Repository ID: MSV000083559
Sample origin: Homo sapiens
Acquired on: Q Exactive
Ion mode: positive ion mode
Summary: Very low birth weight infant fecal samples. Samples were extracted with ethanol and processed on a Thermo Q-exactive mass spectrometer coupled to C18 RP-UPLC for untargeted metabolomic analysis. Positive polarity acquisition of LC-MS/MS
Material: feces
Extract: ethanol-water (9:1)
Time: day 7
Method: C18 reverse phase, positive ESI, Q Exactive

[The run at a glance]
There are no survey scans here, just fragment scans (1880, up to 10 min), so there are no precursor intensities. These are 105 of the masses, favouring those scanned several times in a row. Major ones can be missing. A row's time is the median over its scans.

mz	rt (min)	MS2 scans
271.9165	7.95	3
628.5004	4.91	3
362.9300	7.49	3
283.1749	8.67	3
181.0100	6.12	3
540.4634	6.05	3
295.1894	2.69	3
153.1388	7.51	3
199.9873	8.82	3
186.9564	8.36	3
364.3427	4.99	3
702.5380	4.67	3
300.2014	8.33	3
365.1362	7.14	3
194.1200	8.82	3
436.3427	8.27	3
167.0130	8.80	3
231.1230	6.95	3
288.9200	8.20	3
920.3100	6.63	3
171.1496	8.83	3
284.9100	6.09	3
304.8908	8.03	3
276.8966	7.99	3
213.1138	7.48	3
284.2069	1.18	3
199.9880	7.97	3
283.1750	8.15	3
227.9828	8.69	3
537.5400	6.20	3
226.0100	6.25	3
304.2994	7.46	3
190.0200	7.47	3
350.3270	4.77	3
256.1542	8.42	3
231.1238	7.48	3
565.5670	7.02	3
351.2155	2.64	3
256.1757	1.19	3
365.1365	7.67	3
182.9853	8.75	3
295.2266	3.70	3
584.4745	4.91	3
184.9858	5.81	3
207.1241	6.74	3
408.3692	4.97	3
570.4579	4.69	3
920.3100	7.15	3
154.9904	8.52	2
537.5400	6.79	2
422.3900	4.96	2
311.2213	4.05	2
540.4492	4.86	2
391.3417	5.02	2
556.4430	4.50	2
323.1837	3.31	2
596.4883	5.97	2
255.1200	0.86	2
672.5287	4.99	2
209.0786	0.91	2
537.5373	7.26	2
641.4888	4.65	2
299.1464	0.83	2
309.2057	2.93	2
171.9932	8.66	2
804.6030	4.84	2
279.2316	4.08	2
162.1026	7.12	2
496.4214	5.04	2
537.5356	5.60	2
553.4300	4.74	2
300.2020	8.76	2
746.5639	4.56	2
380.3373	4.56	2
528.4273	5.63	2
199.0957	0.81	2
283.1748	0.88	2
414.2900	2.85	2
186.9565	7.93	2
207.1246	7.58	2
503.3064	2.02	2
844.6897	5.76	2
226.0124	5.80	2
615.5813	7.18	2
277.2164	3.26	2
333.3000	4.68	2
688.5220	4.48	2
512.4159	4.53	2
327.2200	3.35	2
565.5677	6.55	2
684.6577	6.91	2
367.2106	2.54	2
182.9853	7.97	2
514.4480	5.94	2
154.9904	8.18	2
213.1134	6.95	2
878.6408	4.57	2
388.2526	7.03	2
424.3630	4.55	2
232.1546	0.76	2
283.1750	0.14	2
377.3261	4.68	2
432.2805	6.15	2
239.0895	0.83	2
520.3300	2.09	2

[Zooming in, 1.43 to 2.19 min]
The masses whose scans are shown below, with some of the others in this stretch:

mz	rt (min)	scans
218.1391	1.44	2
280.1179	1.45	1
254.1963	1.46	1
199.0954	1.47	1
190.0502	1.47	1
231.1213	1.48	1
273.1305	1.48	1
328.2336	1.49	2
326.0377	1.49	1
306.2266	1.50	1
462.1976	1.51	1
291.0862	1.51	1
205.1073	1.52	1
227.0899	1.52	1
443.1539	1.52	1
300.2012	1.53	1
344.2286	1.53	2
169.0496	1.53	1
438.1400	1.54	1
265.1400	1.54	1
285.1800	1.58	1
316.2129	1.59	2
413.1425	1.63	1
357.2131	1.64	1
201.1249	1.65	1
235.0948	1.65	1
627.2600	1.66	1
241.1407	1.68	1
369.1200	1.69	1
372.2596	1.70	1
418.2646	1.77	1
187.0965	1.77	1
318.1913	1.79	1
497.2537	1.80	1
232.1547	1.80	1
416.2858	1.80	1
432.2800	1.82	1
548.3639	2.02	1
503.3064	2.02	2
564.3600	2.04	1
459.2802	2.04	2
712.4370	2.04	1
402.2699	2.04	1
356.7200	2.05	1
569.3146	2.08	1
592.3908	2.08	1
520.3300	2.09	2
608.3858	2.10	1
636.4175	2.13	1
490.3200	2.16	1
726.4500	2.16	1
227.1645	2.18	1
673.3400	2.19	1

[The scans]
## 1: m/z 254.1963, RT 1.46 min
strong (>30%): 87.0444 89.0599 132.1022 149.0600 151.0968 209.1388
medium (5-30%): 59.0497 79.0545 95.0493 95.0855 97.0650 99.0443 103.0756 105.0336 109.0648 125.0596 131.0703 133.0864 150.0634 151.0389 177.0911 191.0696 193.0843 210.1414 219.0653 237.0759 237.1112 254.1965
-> Tentative composition C11H28NO5+. This scan alone may not settle the call.
Peak assignments:
  m/z 59.0497 C3H7O+
  m/z 79.0545 C6H7+
  m/z 87.0444 C4H7O2+
  m/z 89.0599 C4H9O2+
  m/z 95.0493 C6H7O+
  m/z 95.0855 C7H11+
  m/z 97.0650 C6H9O+
  m/z 99.0443 C5H7O2+
  m/z 103.0756 C5H11O2+
  m/z 109.0648 C7H9O+
  m/z 125.0596 C7H9O2+
  m/z 131.0703 C6H11O3+
  m/z 133.0864 C6H13O3+
  m/z 151.0968 C6H15O4+ (loss of C5H13NO)
  m/z 209.1388 C9H21O5+ (loss of C2H7N)
  m/z 254.1965 C11H28NO5+ (precursor)

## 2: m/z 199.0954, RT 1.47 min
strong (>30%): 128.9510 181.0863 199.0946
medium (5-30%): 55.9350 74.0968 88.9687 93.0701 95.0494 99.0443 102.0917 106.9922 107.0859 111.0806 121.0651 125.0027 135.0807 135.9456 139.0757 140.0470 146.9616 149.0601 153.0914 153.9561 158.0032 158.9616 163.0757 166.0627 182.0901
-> Low-mass fragments fit 107.0859 C8H11+, 93.0701 C7H9+.

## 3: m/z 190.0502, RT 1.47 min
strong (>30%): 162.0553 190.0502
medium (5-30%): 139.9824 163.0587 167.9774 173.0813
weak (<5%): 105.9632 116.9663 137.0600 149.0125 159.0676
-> [M+H]+ of C10H7NO3, probably Kynurenic acid, O=C(O)c1cc(=O)c2ccccc2[nH]1. Class: Quinolines and derivatives.
Structure candidates for C10H7NO3 [M+H]+, most likely first:
  Kynurenic acid, O=C(O)c1cc(=O)c2ccccc2[nH]1 (75%)
  other (25%)
Peak assignments:
  m/z 162.0553 C9H8NO2+ (loss of CO)
  m/z 190.0502 C10H8NO3+ (precursor)

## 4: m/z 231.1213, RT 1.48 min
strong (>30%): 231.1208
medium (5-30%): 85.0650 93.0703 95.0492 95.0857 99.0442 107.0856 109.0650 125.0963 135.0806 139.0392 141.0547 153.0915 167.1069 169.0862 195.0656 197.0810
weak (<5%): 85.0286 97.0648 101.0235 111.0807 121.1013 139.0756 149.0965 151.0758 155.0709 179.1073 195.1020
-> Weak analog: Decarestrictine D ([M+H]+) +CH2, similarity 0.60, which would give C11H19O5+. Formula candidates: C11H19O5+, score 0.77. Top candidate: [M+H]+ of C11H18O5. Under C11H19O5+: fragments: 197.0810 C10H13O4+, 195.1020 C11H15O3+, 169.0862 C9H13O3+, 167.1069 C10H15O2+, 155.0709 C8H11O3+, 153.0915 C9H13O2+, 151.0758 C9H11O2+, 149.0965 C10H13O+, 141.0547 C7H9O3+, 139.0756 C8H11O2+, 135.0806 C9H11O+, 125.0963 C8H13O+, 121.1013 C9H13+, 111.0807 C7H11O+, 109.0650 C7H9O+, 107.0856 C8H11+, 101.0235 C4H5O3+, 99.0442 C5H7O2+, 97.0648 C6H9O+, 95.0857 C7H11+, 95.0492 C6H7O+, 93.0703 C7H9+, 85.0650 C5H9O+, 85.0286 C4H5O2+.

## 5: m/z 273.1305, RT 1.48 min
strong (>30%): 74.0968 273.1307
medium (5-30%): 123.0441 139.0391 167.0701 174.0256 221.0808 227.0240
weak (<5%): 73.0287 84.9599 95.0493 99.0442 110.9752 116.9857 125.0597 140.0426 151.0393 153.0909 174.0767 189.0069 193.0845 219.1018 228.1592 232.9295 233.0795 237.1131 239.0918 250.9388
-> Tentative composition C11H22NaO6+. This ion alone may not settle the call.

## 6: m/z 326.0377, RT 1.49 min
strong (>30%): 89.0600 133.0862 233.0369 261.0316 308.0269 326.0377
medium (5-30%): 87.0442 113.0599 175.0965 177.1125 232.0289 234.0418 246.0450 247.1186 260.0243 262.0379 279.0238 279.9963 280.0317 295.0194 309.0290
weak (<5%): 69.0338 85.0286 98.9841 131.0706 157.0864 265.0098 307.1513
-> Ion formula C11H12N5O3S2+; adduct and structure open.
Peak assignments:
  m/z 87.0442 C4H7O2+
  m/z 113.0599 C6H9O2+
  m/z 232.0289 C9H6N5OS+ (loss of C2H6O2S)
  m/z 246.0450 C10H8N5OS+ (loss of CH4O2S)
  m/z 260.0243 C10H6N5O2S+
  m/z 261.0316 C10H7N5O2S+•
  m/z 279.9963 C9H6N5O2S2+ (loss of C2H6O)
  m/z 280.0317 C10H10N5OS2+ (loss of CH2O2)
  m/z 295.0194 C10H9N5O2S2+•
  m/z 308.0269 C11H10N5O2S2+ (loss of H2O)
  m/z 326.0377 C11H12N5O3S2+ (precursor)

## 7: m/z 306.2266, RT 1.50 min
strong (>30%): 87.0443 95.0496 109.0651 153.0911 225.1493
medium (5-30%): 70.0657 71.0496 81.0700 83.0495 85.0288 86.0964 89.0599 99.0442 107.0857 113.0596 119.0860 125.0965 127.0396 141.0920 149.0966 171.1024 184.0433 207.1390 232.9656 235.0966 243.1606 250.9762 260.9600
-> Tentative composition C15H32NO5+.
Peak assignments:
  m/z 71.0496 C4H7O+
  m/z 81.0700 C6H9+
  m/z 83.0495 C5H7O+
  m/z 85.0288 C4H5O2+
  m/z 87.0443 C4H7O2+
  m/z 89.0599 C4H9O2+
  m/z 95.0496 C6H7O+
  m/z 99.0442 C5H7O2+
  m/z 107.0857 C8H11+
  m/z 109.0651 C7H9O+
  m/z 113.0596 C6H9O2+
  m/z 119.0860 C9H11+
  m/z 125.0965 C8H13O+
  m/z 127.0396 C6H7O3+
  m/z 141.0920 C8H13O2+
  m/z 149.0966 C10H13O+
  m/z 153.0911 C9H13O2+
  m/z 207.1390 C13H19O2+
  m/z 225.1493 C13H21O3+
  m/z 243.1606 C13H23O4+

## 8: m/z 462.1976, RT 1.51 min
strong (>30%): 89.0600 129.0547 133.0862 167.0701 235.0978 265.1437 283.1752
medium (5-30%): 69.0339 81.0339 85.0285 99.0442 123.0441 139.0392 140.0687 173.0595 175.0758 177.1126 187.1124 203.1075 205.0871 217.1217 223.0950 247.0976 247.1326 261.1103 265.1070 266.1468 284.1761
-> Likely formula C20H28O11 ([M+NH4]+, ion C20H32NO11+).
Peak assignments:
  m/z 69.0339 C4H5O+
  m/z 81.0339 C5H5O+
  m/z 85.0285 C4H5O2+
  m/z 89.0600 C4H9O2+
  m/z 99.0442 C5H7O2+
  m/z 123.0441 C7H7O2+
  m/z 129.0547 C6H9O3+
  m/z 133.0862 C6H13O3+
  m/z 139.0392 C7H7O3+
  m/z 167.0701 C9H11O3+
  m/z 173.0595 C11H9O2+
  m/z 175.0758 C11H11O2+
  m/z 177.1126 C8H17O4+
  m/z 187.1124 C13H15O+
  m/z 203.1075 C13H15O2+
  m/z 205.0871 C12H13O3+
  m/z 217.1217 C14H17O2+
  m/z 235.0978 C13H15O4+
  m/z 247.0976 C14H15O4+
  m/z 247.1326 C15H19O3+
  m/z 265.1070 C14H17O5+ (loss of C6H15NO6)
  m/z 265.1437 C15H21O4+ (loss of C5H11NO7)
  m/z 283.1752 C12H27O7+ (loss of C8H5NO4)

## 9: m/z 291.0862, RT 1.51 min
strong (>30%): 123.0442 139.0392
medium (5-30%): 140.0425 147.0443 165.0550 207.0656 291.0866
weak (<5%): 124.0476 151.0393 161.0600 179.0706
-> C15H14O6, seen as [M+H]+. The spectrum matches epicatechin, Oc1ccc(C2Oc3cc(O)cc(O)c3CC2O)cc1O (MSI level 2). The isomer 3`,4,4`,5,7-Pentahydroxyflavan (Oc1cc(O)c2c(c1)OC(c1ccc(O)c(O)c1)CC2O) fits about as well. Belongs to Phenylpropanoids and polyketides / Flavonoids.
Peak assignments:
  m/z 123.0442 C7H7O2+ (loss of C8H8O4)
  m/z 139.0392 C7H7O3+ (loss of C8H8O3)
  m/z 147.0443 C9H7O2+ (loss of C6H8O4)
  m/z 151.0393 C8H7O3+ (loss of C7H8O3)
  m/z 161.0600 C10H9O2+ (loss of C5H6O4)
  m/z 165.0550 C9H9O3+ (loss of C6H6O3)
  m/z 179.0706 C10H11O3+ (loss of C5H4O3)
  m/z 207.0656 C11H11O4+ (loss of C4H4O2)
  m/z 291.0866 C15H15O6+ (precursor)

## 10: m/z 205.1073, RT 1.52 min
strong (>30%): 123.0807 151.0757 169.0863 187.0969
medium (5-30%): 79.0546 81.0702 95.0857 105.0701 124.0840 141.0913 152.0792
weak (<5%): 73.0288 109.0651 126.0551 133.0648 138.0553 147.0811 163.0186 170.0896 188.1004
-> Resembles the [M+H]+ spectrum of Hydroxysebacic acid (O=C(O)CCCCCCC(O)CC(=O)O, m/z 219.1227); the precursor differs by -CH2. That gives C9H16O5 ([M+H]+). The scaffold is a hypothesis.
Peak assignments:
  m/z 79.0546 C6H7+
  m/z 81.0702 C6H9+ (loss of C3H8O5)
  m/z 95.0857 C7H11+ (loss of C2H6O5)
  m/z 105.0701 C8H9+
  m/z 109.0651 C7H9O+
  m/z 123.0807 C8H11O+
  m/z 133.0648 C9H9O+
  m/z 141.0913 C8H13O2+ (loss of CH2O2 + H2O)
  m/z 151.0757 C9H11O2+ (loss of 3 H2O)
  m/z 169.0863 C9H13O3+ (loss of 2 H2O)
  m/z 187.0969 C9H15O4+ (loss of H2O)

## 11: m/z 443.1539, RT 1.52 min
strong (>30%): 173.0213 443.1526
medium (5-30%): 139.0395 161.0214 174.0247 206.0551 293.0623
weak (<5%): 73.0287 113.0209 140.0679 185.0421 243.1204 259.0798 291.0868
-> Likely formula C18H28O11 ([M+Na]+, ion C18H28NaO11+).
Peak assignments:
  m/z 139.0395 C7H7O3+
  m/z 161.0214 C7H6NaO3+
  m/z 173.0213 C8H6NaO3+
  m/z 206.0551 C9H11NaO4+•
  m/z 293.0623 C12H14NaO7+ (loss of C6H14O4)
  m/z 443.1526 C18H28NaO11+ (precursor)

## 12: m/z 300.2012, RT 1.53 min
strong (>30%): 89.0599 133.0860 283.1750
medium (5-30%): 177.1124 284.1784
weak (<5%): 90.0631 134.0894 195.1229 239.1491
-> [M+NH4]+ of C12H26O7: Hexaethylene glycol, OCCOCCOCCOCCOCCOCCO.
Structure candidates for C12H26O7 [M+NH4]+, most likely first:
  Hexaethylene glycol, OCCOCCOCCOCCOCCOCCO (94%)
  other (6%)
Peak assignments:
  m/z 89.0599 C4H9O2+ (piece *CCOCCO)
  m/z 133.0860 C6H13O3+ (piece *CCOCCOCCO)
  m/z 283.1750 C12H27O7+ (loss of NH3)

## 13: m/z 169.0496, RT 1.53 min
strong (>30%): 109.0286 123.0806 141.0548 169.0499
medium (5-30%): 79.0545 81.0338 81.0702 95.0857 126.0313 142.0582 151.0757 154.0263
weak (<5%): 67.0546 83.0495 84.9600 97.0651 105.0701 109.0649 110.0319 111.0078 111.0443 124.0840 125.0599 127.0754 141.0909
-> Likely formula C8H8O4 ([M+H]+, ion C8H9O4+).
Structure candidates for C8H8O4 [M+H]+, most likely first:
  2,6-Dimethoxyquinone, COC1=CC(=O)C=C(OC)C1=O (18%)
  2,5-Dimethoxy-1,4-benzoquinone, COC1=CC(=O)C(OC)=CC1=O (14%)
  4,5-dimethoxycyclohexa-3,5-diene-1,2-dione, COC1=CC(=O)C(=O)C=C1OC (5%)
  3,5-dimethoxycyclohexa-3,5-diene-1,2-dione, COC1=CC(=O)C(=O)C(OC)=C1 (4%)
  other (59%)
Peak assignments:
  m/z 79.0545 C6H7+ (loss of C2H2O4)
  m/z 81.0338 C5H5O+ (loss of C3H4O3)
  m/z 81.0702 C6H9+ (loss of C2O4)
  m/z 109.0286 C6H5O2+ (loss of C2H4O2)
  m/z 111.0443 C6H7O2+ (loss of C2H2O2)
  m/z 126.0313 C6H6O3+•
  m/z 141.0548 C7H9O3+ (loss of CO)
  m/z 169.0499 C8H9O4+ (precursor)

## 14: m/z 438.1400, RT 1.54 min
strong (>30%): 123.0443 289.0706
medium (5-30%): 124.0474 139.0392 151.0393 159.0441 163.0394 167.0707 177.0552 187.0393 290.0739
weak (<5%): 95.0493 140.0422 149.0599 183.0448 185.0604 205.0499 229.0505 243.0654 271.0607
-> Likely formula C20H20O10 ([M+NH4]+, ion C20H24NO10+). Class: Flavonoids.
Peak assignments:
  m/z 123.0443 C7H7O2+
  m/z 139.0392 C7H7O3+
  m/z 151.0393 C8H7O3+
  m/z 159.0441 C10H7O2+
  m/z 163.0394 C9H7O3+
  m/z 167.0707 C9H11O3+
  m/z 177.0552 C10H9O3+
  m/z 187.0393 C11H7O3+
  m/z 289.0706 C15H13O6+ (loss of C5H11NO4)

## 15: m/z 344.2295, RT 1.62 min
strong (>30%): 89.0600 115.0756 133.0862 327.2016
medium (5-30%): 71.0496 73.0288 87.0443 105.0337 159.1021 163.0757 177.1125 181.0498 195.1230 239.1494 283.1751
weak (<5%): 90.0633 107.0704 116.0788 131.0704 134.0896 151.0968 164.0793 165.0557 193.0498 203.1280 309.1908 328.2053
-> [M+NH4]+ of C14H30O8: heptaethylene glycol, OCCOCCOCCOCCOCCOCCOCCO. Class: Organooxygen compounds.
Structure candidates for C14H30O8 [M+NH4]+, most likely first:
  heptaethylene glycol, OCCOCCOCCOCCOCCOCCOCCO (90%)
  other (10%)
Peak assignments:
  m/z 71.0496 C4H7O+
  m/z 73.0288 C3H5O2+
  m/z 87.0443 C4H7O2+
  m/z 89.0600 C4H9O2+ (piece *CCOCCO)
  m/z 105.0337 C7H5O+
  m/z 115.0756 C6H11O2+
  m/z 133.0862 C6H13O3+ (piece *CCOCCOCCO)
  m/z 159.1021 C8H15O3+
  m/z 163.0757 C10H11O2+
  m/z 177.1125 C8H17O4+ (piece *CCOCCOCCOCCO)
  m/z 195.1230 C8H19O5+ (piece *OCCOCCOCCOCCO)
  m/z 239.1494 C10H23O6+ (piece *OCCOCCOCCOCCOCCO)
  m/z 283.1751 C12H27O7+ (piece *OCCOCCOCCOCCOCCOCCO)
  m/z 327.2016 C14H31O8+ (loss of NH3)

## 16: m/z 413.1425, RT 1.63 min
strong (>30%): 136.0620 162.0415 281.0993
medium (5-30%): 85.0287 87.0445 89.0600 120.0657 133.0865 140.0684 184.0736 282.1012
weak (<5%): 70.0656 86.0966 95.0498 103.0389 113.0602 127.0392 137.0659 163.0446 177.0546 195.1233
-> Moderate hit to N6-Threonylcarbamoyladenosine, CC(O)C(NC(=O)Nc1ncnc2c1ncn2C1OC(CO)C(O)C1O)C(=O)O; C15H20N6O8 as [M+H]+. The formula is firmer than the structure.
Peak assignments:
  m/z 85.0287 C4H5O2+
  m/z 120.0657 C4H10NO3+
  m/z 136.0620 C5H6N5+
  m/z 162.0415 C6H4N5O+
  m/z 281.0993 C10H13N6O4+ (loss of C5H8O4)

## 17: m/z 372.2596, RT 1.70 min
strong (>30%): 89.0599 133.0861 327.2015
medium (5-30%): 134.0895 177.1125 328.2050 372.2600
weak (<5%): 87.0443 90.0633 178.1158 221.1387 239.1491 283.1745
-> Likely formula C16H34O8 ([M+NH4]+, ion C16H38NO8+). Class: Organooxygen compounds.
Structure candidates for C16H34O8 [M+NH4]+, most likely first:
  CCOCCOCCOCCOCCOCCOCCOCCO (20%)
  other (80%)
Peak assignments:
  m/z 89.0599 C4H9O2+
  m/z 133.0861 C6H13O3+
  m/z 177.1125 C8H17O4+
  m/z 239.1491 C10H23O6+ (loss of C6H15NO2)
  m/z 327.2015 C14H31O8+ (loss of C2H7N)
  m/z 372.2600 C16H38NO8+ (precursor)

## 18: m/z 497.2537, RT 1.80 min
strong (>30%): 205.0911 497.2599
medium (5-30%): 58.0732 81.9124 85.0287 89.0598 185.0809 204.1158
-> Low-mass fragments fit 89.0598 C4H9O2+, 85.0287 C4H5O2+. Often a marker: 89.0598 (polyethylene glycol unit); isomers are possible.

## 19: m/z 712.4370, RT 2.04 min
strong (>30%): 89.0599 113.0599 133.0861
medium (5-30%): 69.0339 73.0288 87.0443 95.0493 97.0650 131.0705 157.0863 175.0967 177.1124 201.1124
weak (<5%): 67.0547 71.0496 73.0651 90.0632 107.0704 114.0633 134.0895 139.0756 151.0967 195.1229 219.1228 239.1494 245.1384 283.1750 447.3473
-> Formula candidates: C34H67NO12P+, score 0.11. Low-mass fragments fit 89.0599 C4H9O2+, 87.0443 C4H7O2+, 73.0288 C3H5O2+, 69.0339 C4H5O+. Often a marker: 89.0599 (polyethylene glycol unit); isomers are possible.

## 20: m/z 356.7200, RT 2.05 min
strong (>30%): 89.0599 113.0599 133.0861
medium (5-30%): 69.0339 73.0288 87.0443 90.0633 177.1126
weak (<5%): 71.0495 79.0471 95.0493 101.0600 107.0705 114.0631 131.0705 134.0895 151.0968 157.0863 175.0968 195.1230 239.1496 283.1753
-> Low-mass fragments fit 89.0599 C4H9O2+, 87.0443 C4H7O2+, 73.0288 C3H5O2+, 69.0339 C4H5O+. Often a marker: 89.0599 (polyethylene glycol unit); isomers are possible.

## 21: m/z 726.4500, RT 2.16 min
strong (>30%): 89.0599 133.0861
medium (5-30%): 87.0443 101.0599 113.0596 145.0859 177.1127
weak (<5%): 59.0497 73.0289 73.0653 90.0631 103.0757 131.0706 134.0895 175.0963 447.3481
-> Likely formula C31H64O17 ([M+NH4]+, ion C31H68NO17+). Class: Glycerolipids.
Structure candidates for C31H64O17 [M+NH4]+, most likely first:
  OCCOCCOCCOCCOCCOCCOCCOCC(O)COCCOCCOCCOCCOCCOCCOCCO (in silico) (7%)
  OCCOCCOCCOCCOCCOCCOCCOCCOCC(O)COCCOCCOCCOCCOCCOCCO (in silico) (3%)
  other (90%)
Peak assignments:
  m/z 73.0289 C3H5O2+
  m/z 87.0443 C4H7O2+
  m/z 89.0599 C4H9O2+
  m/z 101.0599 C5H9O2+
  m/z 103.0757 C5H11O2+
  m/z 113.0596 C6H9O2+
  m/z 131.0706 C6H11O3+
  m/z 133.0861 C6H13O3+
  m/z 145.0859 C7H13O3+
  m/z 177.1127 C8H17O4+

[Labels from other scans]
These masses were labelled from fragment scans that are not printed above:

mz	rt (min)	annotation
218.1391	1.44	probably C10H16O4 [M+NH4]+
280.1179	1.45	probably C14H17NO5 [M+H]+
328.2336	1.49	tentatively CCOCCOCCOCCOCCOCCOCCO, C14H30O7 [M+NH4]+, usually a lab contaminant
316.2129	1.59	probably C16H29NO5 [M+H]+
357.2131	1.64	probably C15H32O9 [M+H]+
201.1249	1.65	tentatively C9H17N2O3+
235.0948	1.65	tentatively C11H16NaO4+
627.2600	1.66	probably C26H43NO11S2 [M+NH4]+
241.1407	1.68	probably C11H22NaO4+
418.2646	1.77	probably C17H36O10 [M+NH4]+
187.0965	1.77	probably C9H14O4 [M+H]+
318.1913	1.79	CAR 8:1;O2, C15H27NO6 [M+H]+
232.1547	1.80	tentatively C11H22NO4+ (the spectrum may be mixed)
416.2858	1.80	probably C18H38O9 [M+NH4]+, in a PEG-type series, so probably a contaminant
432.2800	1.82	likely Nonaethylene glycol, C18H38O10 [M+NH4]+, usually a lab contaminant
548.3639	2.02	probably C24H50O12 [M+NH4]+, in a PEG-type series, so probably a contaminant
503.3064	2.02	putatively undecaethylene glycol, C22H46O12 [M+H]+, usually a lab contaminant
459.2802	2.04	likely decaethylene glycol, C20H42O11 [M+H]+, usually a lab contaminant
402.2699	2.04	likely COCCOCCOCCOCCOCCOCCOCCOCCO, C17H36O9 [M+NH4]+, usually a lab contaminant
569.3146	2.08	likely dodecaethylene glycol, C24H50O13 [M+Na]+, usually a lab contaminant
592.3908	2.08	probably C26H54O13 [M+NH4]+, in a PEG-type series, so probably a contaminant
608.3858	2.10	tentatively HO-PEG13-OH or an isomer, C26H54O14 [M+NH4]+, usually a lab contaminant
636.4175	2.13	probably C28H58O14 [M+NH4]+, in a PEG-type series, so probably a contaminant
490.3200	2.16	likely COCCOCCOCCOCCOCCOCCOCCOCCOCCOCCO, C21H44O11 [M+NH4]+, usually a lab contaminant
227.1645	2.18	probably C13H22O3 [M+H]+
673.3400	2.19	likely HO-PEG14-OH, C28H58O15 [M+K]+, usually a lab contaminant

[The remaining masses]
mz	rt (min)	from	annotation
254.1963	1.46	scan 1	tentatively C11H28NO5+
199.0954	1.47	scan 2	not assigned
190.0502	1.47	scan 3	likely Kynurenic acid, C10H7NO3 [M+H]+
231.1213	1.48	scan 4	not assigned
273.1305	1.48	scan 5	tentatively C11H22NaO6+
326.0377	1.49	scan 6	C11H12N5O3S2+
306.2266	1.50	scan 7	tentatively C15H32NO5+
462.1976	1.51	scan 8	probably C20H28O11 [M+NH4]+
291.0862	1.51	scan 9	putatively epicatechin or an isomer, C15H14O6 [M+H]+
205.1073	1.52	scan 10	probably C9H16O5 [M+H]+
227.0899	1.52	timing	probably [M+Na]+ of the molecule that gives 205.1073 (C9H16O5)
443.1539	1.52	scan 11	probably C18H28O11 [M+Na]+
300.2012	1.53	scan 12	Hexaethylene glycol, C12H26O7 [M+NH4]+, usually a lab contaminant
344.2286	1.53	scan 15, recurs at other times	heptaethylene glycol, C14H30O8 [M+NH4]+, usually a lab contaminant (perhaps background, or a peak's tail)
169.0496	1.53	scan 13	probably C8H8O4 [M+H]+
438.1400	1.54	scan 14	probably C20H20O10 [M+NH4]+
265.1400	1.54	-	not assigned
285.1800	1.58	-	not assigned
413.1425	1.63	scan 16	tentatively N6-Threonylcarbamoyladenosine or an isomer, C15H20N6O8 [M+H]+
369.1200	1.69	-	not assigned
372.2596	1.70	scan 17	probably C16H34O8 [M+NH4]+, in a PEG-type series, so probably a contaminant
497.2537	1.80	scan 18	not assigned
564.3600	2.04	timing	probably [M+NH4]+ of the molecule that gives 569.3146 (likely dodecaethylene glycol), usually a lab contaminant
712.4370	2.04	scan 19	not assigned
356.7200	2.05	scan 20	not assigned
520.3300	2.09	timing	probably [M+NH4]+ of the molecule that gives 503.3064 (putatively undecaethylene glycol), usually a lab contaminant
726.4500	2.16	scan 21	probably C31H64O17 [M+NH4]+

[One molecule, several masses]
- At 1.52 min, 2 masses probably come from one molecule, C9H16O5: 205.1073 [M+H]+ and 227.0899 [M+Na]+.
- At 2.02 min, 2 masses probably come from one molecule, putatively undecaethylene glycol (C22H46O12), usually a lab contaminant: 503.3064 [M+H]+ and 520.3300 [M+NH4]+.
- At 2.08 min, 2 masses probably come from one molecule, likely dodecaethylene glycol (C24H50O13), usually a lab contaminant: 569.3146 [M+Na]+ and 564.3600 [M+NH4]+.